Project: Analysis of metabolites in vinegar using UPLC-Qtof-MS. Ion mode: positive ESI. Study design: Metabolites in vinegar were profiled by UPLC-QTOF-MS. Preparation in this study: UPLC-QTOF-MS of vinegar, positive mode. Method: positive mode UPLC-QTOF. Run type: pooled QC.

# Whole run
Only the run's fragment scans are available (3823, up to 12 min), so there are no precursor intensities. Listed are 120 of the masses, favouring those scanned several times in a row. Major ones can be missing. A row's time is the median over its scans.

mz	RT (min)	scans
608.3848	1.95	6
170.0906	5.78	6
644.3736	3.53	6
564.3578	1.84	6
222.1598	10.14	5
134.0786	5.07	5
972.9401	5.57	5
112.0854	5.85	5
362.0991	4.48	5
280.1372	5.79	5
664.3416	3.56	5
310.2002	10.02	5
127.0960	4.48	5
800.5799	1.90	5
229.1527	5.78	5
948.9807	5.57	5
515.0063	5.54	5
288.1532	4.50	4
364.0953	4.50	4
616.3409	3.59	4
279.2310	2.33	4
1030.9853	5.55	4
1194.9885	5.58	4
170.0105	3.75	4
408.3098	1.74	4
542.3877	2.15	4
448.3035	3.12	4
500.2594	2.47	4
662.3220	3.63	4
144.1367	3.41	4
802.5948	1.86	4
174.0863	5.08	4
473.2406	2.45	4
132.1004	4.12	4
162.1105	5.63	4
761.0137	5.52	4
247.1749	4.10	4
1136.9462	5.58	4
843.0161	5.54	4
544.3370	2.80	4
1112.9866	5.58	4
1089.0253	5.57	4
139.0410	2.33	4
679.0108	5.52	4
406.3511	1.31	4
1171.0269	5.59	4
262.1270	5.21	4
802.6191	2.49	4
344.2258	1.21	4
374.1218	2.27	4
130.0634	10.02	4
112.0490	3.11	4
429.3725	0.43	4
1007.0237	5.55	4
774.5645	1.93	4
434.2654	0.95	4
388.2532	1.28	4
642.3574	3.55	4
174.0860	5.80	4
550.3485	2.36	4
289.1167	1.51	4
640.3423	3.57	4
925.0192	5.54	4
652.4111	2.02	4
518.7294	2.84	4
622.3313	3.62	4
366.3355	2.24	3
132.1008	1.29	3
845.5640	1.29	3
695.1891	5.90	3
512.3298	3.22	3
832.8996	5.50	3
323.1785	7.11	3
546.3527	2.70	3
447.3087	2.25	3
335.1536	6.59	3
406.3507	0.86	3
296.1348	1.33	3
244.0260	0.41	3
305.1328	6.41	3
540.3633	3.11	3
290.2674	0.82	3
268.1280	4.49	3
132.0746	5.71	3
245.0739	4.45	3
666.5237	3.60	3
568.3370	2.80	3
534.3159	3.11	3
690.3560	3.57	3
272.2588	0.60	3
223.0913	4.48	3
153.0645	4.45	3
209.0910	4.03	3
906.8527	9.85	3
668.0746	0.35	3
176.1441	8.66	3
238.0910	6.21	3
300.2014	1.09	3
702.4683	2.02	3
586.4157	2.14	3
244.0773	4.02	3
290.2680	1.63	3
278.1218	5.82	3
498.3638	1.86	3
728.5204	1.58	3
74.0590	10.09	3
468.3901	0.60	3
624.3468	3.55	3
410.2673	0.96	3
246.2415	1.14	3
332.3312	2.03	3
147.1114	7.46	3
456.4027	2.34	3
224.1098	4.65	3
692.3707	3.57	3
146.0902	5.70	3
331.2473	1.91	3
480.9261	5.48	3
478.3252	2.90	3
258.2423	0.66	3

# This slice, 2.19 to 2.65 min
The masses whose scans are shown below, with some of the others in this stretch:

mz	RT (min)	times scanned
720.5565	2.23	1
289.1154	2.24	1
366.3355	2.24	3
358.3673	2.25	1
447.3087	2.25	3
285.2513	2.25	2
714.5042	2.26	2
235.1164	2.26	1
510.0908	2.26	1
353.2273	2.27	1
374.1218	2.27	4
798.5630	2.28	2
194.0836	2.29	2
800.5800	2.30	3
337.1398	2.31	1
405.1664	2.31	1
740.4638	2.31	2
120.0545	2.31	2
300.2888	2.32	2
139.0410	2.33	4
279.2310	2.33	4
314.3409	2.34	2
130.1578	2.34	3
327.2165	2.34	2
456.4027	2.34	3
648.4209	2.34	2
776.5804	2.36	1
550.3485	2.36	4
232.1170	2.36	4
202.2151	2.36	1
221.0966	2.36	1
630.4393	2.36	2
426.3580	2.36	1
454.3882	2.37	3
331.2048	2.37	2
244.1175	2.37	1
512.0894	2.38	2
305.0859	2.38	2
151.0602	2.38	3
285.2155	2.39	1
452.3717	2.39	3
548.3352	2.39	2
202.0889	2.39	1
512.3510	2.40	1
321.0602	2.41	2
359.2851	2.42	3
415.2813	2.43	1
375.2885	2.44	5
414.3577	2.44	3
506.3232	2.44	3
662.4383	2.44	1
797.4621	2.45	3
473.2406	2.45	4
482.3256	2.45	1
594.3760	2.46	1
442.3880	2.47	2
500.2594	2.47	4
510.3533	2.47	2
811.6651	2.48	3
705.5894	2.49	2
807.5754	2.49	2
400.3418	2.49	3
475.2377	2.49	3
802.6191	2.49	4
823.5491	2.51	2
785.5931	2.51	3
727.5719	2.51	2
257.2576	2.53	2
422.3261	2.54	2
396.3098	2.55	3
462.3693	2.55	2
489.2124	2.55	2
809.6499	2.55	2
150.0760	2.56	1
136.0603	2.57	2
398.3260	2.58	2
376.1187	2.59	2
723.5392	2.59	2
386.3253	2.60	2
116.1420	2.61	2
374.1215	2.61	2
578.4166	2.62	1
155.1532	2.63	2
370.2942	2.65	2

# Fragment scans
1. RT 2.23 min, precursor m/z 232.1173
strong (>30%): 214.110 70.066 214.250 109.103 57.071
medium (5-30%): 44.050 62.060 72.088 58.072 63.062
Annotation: The ion is C10H18NO5+. This scan alone may not settle the call.

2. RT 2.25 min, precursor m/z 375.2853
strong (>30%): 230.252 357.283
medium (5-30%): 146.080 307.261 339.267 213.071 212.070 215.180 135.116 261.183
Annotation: Tentative composition C24H39O3+. Some main peaks are unassigned, so the spectrum may be mixed.

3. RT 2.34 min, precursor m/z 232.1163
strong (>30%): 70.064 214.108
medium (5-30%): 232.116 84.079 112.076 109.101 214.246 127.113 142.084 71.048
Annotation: The ion is C10H18NO5+.
Fragment ions:
- 232.116 = C10H18NO5+ (precursor)
- 214.108 = C10H16NO4+ (loss of H2O)
- 142.084 = C7H12NO2+ (loss of C3H6O3)
- 112.076 = C6H10NO+ (loss of C4H8O4)
- 109.101 = C8H13+ (loss of C2H5NO5)
- 84.079 = C5H10N+ (loss of C5H8O5)
- 71.048 = C4H7O+ (loss of C6H11NO4)
- 70.064 = C4H8N+ (loss of C6H10O5)

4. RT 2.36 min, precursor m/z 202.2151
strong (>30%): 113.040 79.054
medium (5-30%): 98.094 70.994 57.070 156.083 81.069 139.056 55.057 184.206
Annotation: Precursor loses H2O to 184.206. Small ions: 57.070 C4H9+. Formula: undetermined. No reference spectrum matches.

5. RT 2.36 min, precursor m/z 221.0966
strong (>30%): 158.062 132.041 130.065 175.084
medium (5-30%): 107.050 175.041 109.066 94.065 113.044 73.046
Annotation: Formula: undetermined. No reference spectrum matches.

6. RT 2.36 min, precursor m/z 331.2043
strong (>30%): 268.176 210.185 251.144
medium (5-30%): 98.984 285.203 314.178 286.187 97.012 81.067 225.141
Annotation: The ion is C16H31N2O3S+. This scan alone may not settle the call.
Fragment ions:
- 314.178 = C16H28NO3S+ (loss of NH3)
- 251.144 = C15H23OS+
- 225.141 = C12H21N2S+ (loss of C4H10O3)
- 210.185 = C13H24NO+ (loss of C3H7NO2S)
- 97.012 = C5H5S+

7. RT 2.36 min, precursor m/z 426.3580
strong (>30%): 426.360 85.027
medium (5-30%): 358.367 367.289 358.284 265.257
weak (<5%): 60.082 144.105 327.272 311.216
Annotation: Tentative composition C25H48NO4+.
Fragment ions:
- 426.360 = C25H48NO4+ (precursor)
- 85.027 = C4H5O2+
- 60.082 = C3H10N+

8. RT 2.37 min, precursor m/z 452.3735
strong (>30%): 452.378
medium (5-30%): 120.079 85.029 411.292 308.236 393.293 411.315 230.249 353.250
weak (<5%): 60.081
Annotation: Small ions: 85.029 C4H5O2+, 60.081 C3H10N+. Often a marker: 85.029 (the acylcarnitine marker); isomers are possible. Formula: undetermined. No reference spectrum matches.

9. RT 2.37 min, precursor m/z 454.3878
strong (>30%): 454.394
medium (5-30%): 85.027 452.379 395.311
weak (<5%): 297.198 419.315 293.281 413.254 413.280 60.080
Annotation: Level 3: CAR 20:1 | C27H51NO4 | [M+H]+. Double-bond position and branching are not determined.
Fragment ions:
- 395.311 = C24H43O4+ (loss of C3H9N)
- 293.281 = C20H37O+ (loss of C7H15NO3)
- 85.027 = C4H5O2+
- 60.080 = C3H10N+

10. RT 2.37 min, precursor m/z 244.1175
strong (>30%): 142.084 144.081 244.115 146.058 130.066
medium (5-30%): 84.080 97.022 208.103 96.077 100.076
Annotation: Candidate ion formulas, none certain: C11H18NO5+, score 0.66. If right, neutral C11H17NO5, [M+H]+. If C11H18NO5+: peaks explained: 146.058 C9H8NO+, 144.081 C10H10N+, 142.084 C7H12NO2+, 100.076 C5H10NO+, 84.080 C5H10N+. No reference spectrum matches.

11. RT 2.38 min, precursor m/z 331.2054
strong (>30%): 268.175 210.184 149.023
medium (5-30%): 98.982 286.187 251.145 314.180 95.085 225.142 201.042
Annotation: The ion is C16H31N2O3S+.
Fragment ions:
- 314.180 = C16H28NO3S+ (loss of NH3)
- 251.145 = C15H23OS+
- 225.142 = C12H21N2S+ (loss of C4H10O3)
- 210.184 = C13H24NO+ (loss of C3H7NO2S)
- 149.023 = C8H5O3+
- 95.085 = C7H11+

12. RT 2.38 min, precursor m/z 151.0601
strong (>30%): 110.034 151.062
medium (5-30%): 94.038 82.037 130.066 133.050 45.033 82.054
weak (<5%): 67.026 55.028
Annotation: The ion is C6H7N4O+.
Fragment ions:
- 151.062 = C6H7N4O+ (precursor)
- 133.050 = C6H5N4+ (loss of H2O)
- 110.034 = C4H4N3O+ (loss of C2H3N)
- 94.038 = C4H4N3+ (loss of C2H3NO)
- 55.028 = C2H3N2+ (loss of C4H4N2O)
- 45.033 = C2H5O+ (loss of C4H2N4)

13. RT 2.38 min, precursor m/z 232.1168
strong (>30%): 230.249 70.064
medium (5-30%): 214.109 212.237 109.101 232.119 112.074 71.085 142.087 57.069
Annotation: The ion is C10H18NO5+. This scan alone may not settle the call.

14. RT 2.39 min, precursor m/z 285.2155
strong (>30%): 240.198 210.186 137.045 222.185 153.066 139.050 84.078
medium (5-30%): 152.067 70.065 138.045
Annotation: Precursor loses C2H5NO2 to 210.186. Small ions: 70.065 C4H8N+. Often a marker: 70.065 (proline immonium); isomers are possible. Formula: undetermined. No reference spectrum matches.

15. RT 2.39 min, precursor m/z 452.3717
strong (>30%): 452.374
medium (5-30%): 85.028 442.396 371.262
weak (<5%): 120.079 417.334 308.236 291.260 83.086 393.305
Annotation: Tentative composition C27H50NO4+.
Fragment ions:
- 452.374 = C27H50NO4+ (precursor)
- 417.334 = C27H45O3+ (loss of H2O + NH3)
- 120.079 = C8H10N+
- 85.028 = C4H5O2+
- 83.086 = C6H11+

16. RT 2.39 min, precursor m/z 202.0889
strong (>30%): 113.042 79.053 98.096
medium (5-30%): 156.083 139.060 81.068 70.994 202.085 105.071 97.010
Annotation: The ion is C9H16NO2S+.
Fragment ions:
- 156.083 = C8H14NS+ (loss of CH2O2)
- 113.042 = C6H9S+ (loss of C3H7NO2)
- 98.096 = C6H12N+ (loss of C3H4O2S)
- 97.010 = C5H5S+ (loss of C4H11NO2)
- 81.068 = C6H9+ (loss of C3H7NO2S)
- 79.053 = C6H7+ (loss of C3H9NO2S)
- 70.994 = C3H3S+ (loss of C6H13NO2)

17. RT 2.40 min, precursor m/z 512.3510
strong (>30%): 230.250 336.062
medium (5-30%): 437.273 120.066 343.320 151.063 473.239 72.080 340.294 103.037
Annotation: Small ions: 103.037 C4H7O3+, 72.080 C4H10N+. Formula: undetermined. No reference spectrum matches.

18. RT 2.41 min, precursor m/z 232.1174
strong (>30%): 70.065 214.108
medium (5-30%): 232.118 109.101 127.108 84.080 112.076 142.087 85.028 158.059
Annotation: The ion is C10H18NO5+.
Fragment ions:
- 232.118 = C10H18NO5+ (precursor)
- 214.108 = C10H16NO4+ (loss of H2O)
- 142.087 = C7H12NO2+ (loss of C3H6O3)
- 112.076 = C6H10NO+ (loss of C4H8O4)
- 109.101 = C8H13+ (loss of C2H5NO5)
- 85.028 = C4H5O2+ (loss of C6H13NO3)
- 84.080 = C5H10N+ (loss of C5H8O5)
- 70.065 = C4H8N+ (loss of C6H10O5)

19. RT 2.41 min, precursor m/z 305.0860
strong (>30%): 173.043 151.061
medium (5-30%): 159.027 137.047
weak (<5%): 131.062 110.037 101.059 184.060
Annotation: Precursor loses C5H8O4 to 173.043, C6H10O4 to 159.027. Candidate ion formulas, none certain: C13H13N4O5+, score 0.32. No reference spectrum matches.

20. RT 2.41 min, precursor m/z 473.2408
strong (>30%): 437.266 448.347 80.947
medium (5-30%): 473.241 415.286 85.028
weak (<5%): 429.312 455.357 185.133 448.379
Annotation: Precursor loses HCl to 437.266. Small ions: 85.028 C4H5O2+. Formula: undetermined. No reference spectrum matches.

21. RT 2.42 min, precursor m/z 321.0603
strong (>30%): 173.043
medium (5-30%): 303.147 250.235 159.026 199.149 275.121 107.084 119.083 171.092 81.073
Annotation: Formula: undetermined. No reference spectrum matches.

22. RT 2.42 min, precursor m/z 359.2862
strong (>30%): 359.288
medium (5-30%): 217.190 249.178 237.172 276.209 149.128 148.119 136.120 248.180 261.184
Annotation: Formula: undetermined. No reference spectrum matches.

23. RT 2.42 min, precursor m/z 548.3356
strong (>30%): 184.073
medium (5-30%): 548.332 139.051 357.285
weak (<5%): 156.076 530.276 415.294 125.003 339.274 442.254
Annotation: The ion is C27H51NO8P+.
Fragment ions:
- 548.332 = C27H51NO8P+ (precursor)
- 156.076 = C4H15NO3P+
- 139.051 = C4H12O3P+

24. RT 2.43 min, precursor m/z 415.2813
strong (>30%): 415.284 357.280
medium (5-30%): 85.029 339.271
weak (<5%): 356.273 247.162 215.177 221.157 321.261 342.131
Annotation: [M+Na]+ of C24H40O4; a weak lead is Deoxycholic acid, CC(CCC(=O)O)C1CCC2C3CCC4CC(O)CCC4(C)C3CC(O)C12C or something close to it. Class: Steroids and steroid derivatives.
Fragment ions:
- 415.284 = C24H40NaO4+ (precursor)
- 357.280 = C24H37O2+
- 85.029 = C4H5O2+
Possible structures for C24H40O4 [M+Na]+ (probability):
- 0.11 Deoxycholic acid, CC(CCC(=O)O)C1CCC2C3CCC4CC(O)CCC4(C)C3CC(O)C12C
- 0.04 ChenoDeoxyCholic acid, CC(CCC(=O)O)C1CCC2C3C(O)CC4CC(O)CCC4(C)C3CCC12C
- 0.04 11beta,12beta-Dihydroxy-5beta-cholan-24-oic Acid, CC(CCC(=O)O)C1CCC2C3CCC4CCCCC4(C)C3C(O)C(O)C12C
- 0.03 2beta,3alpha-Dihydroxy-5beta-cholan-24-oic Acid, CC(CCC(=O)O)C1CCC2C3CCC4CC(O)C(O)CC4(C)C3CCC12C
- 0.78 not listed

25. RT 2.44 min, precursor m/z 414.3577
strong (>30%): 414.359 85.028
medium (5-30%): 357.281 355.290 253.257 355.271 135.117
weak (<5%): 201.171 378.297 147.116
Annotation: Tentative composition C24H48NO4+. This scan alone may not settle the call.
Fragment ions:
- 414.359 = C24H48NO4+ (precursor)
- 147.116 = C11H15+
- 135.117 = C10H15+
- 85.028 = C4H5O2+

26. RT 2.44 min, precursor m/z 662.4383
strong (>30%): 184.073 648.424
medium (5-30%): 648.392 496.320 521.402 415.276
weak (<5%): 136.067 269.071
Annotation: A weak lead: PS O-28:2, C34H64NO9P, [M+H]+.
Fragment ions:
- 648.424 = C33H63NO9P+ (loss of CH2)
- 415.276 = C19H44O7P+

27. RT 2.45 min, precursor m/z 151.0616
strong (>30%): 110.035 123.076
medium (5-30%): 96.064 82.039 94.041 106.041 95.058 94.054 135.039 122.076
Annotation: Precursor loses CH3NO to 106.041. Formula: undetermined. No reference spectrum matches.

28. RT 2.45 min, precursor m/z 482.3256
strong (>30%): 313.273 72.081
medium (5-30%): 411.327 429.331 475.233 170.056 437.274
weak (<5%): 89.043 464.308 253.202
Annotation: Small ions: 72.081 C4H10N+. Candidate ion formulas, none certain: C27H48NO4S+, score 0.42. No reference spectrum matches.

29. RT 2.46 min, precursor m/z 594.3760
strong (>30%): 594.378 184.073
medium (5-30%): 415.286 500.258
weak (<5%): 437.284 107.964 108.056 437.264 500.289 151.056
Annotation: Probably PC 21:1;O, C29H56NO9P, as [M+H]+.
Fragment ions:
- 594.378 = C29H57NO9P+ (precursor)
- 415.286 = C26H39O4+

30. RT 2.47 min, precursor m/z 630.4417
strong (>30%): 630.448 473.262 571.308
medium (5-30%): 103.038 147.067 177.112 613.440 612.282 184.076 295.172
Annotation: Small ions: 103.038 C4H7O3+. Formula: undetermined. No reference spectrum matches.

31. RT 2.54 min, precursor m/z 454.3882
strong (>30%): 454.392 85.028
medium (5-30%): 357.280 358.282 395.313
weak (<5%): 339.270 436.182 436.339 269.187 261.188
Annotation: Lipid: CAR 20:1 (C27H51NO4, [M+H]+).
Fragment ions:
- 395.313 = C24H43O4+ (loss of C3H9N)
- 85.028 = C4H5O2+

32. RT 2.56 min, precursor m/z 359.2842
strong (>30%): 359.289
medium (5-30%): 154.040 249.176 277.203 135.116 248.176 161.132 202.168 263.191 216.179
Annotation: Formula: undetermined. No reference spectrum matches.

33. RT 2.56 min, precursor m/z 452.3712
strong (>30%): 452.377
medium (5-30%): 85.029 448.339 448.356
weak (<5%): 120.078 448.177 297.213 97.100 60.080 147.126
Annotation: CAR 20:2, C27H49NO4, [M+H]+; acylcarnitine by its class-specific fragments.
Fragment ions:
- 97.100 = C7H13+
- 85.029 = C4H5O2+
- 60.080 = C3H10N+

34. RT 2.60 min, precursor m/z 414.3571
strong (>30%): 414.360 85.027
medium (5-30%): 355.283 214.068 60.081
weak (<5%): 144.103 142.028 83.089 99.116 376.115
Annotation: CAR 17:0, C24H47NO4, [M+H]+; acylcarnitine by its class-specific fragments. The spectrum gives chain length, not branching or attachment site.
Fragment ions:
- 355.283 = C21H39O4+ (loss of C3H9N)
- 85.027 = C4H5O2+
- 60.081 = C3H10N+

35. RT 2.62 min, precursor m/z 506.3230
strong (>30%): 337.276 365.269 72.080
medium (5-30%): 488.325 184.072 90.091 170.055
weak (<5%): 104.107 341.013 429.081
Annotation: Small ions: 90.091 C4H12NO+, 72.080 C4H10N+. Candidate ion formulas, none certain: C32H44NO4+, score 0.25; C25H49NO7P+, score 0.20. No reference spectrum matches.

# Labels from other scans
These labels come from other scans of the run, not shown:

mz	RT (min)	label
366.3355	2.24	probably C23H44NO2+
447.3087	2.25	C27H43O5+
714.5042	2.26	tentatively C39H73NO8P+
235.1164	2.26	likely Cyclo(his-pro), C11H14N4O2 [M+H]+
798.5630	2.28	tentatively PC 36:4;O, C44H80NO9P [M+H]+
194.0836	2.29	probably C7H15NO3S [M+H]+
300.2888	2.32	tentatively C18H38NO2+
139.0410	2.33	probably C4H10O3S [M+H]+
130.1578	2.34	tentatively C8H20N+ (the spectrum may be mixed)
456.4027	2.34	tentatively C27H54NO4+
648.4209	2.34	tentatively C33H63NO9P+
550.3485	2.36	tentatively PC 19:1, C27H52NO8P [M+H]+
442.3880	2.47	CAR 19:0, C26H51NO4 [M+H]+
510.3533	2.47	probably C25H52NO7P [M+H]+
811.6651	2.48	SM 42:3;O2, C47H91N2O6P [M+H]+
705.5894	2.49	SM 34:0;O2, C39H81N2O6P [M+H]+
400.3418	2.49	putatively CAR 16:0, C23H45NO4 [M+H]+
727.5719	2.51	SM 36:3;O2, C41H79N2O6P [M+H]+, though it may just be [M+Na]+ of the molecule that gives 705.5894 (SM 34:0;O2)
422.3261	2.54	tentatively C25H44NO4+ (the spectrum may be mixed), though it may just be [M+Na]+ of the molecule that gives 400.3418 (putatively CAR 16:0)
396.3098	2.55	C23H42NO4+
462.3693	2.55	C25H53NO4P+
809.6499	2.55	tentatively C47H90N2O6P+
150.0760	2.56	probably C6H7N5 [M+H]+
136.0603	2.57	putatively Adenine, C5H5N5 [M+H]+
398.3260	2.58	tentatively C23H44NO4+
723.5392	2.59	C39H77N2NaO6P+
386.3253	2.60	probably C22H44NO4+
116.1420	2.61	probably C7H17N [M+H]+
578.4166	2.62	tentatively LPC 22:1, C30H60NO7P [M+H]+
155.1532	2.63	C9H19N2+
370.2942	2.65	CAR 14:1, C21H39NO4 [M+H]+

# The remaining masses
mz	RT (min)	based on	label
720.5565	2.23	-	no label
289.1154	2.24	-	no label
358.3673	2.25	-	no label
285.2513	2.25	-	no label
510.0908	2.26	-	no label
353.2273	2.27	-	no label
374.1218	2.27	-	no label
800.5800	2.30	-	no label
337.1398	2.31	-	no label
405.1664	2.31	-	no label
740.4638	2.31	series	likely a PEG-type polymer or detergent, in a series 44.026 Da apart in neutral mass
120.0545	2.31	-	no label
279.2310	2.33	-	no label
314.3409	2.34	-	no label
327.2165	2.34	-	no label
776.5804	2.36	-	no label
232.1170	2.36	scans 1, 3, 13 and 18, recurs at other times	probably C10H18NO5+ (perhaps background, or a peak's tail)
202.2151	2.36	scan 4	no label
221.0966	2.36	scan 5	no label
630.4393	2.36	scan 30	no label
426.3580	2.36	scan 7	tentatively C25H48NO4+
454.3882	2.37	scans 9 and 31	CAR 20:1, C27H51NO4 [M+H]+
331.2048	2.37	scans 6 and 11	probably C16H31N2O3S+
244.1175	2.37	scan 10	no label
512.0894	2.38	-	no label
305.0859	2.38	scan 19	no label
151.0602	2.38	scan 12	C6H7N4O+
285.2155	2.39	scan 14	no label
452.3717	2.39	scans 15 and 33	CAR 20:2, C27H49NO4 [M+H]+
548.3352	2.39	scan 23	C27H51NO8P+
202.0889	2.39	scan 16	C9H16NO2S+
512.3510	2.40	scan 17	no label
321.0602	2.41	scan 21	no label
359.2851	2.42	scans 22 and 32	no label
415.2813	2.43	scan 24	tentatively Deoxycholic acid or an isomer, C24H40O4 [M+Na]+
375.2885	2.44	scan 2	tentatively C24H39O3+ (the spectrum may be mixed)
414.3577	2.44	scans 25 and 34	CAR 17:0, C24H47NO4 [M+H]+
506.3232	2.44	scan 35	no label
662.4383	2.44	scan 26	tentatively PS O-28:2, C34H64NO9P [M+H]+
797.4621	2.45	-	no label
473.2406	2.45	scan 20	no label
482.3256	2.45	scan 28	no label
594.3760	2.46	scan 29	likely PC 21:1;O, C29H56NO9P [M+H]+
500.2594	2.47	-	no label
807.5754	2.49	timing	probably [2M+Na]+ of the molecule that gives 415.2813 (tentatively Deoxycholic acid or an isomer)
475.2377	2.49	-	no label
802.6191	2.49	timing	probably [2M+NH4]+ of the molecule that gives 415.2813 (tentatively Deoxycholic acid or an isomer)
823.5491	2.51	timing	probably [2M+K]+ of the molecule that gives 415.2813 (tentatively Deoxycholic acid or an isomer)
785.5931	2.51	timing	probably [2M+H]+ of the molecule that gives 415.2813 (tentatively Deoxycholic acid or an isomer)
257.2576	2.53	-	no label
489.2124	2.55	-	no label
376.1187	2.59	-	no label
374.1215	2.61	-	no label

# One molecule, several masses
- At 2.43 min, 5 masses probably come from one molecule, tentatively Deoxycholic acid or an isomer (C24H40O4): 415.2813 [M+Na]+, 785.5931 [2M+H]+, 807.5754 [2M+Na]+, 802.6191 [2M+NH4]+ and 823.5491 [2M+K]+.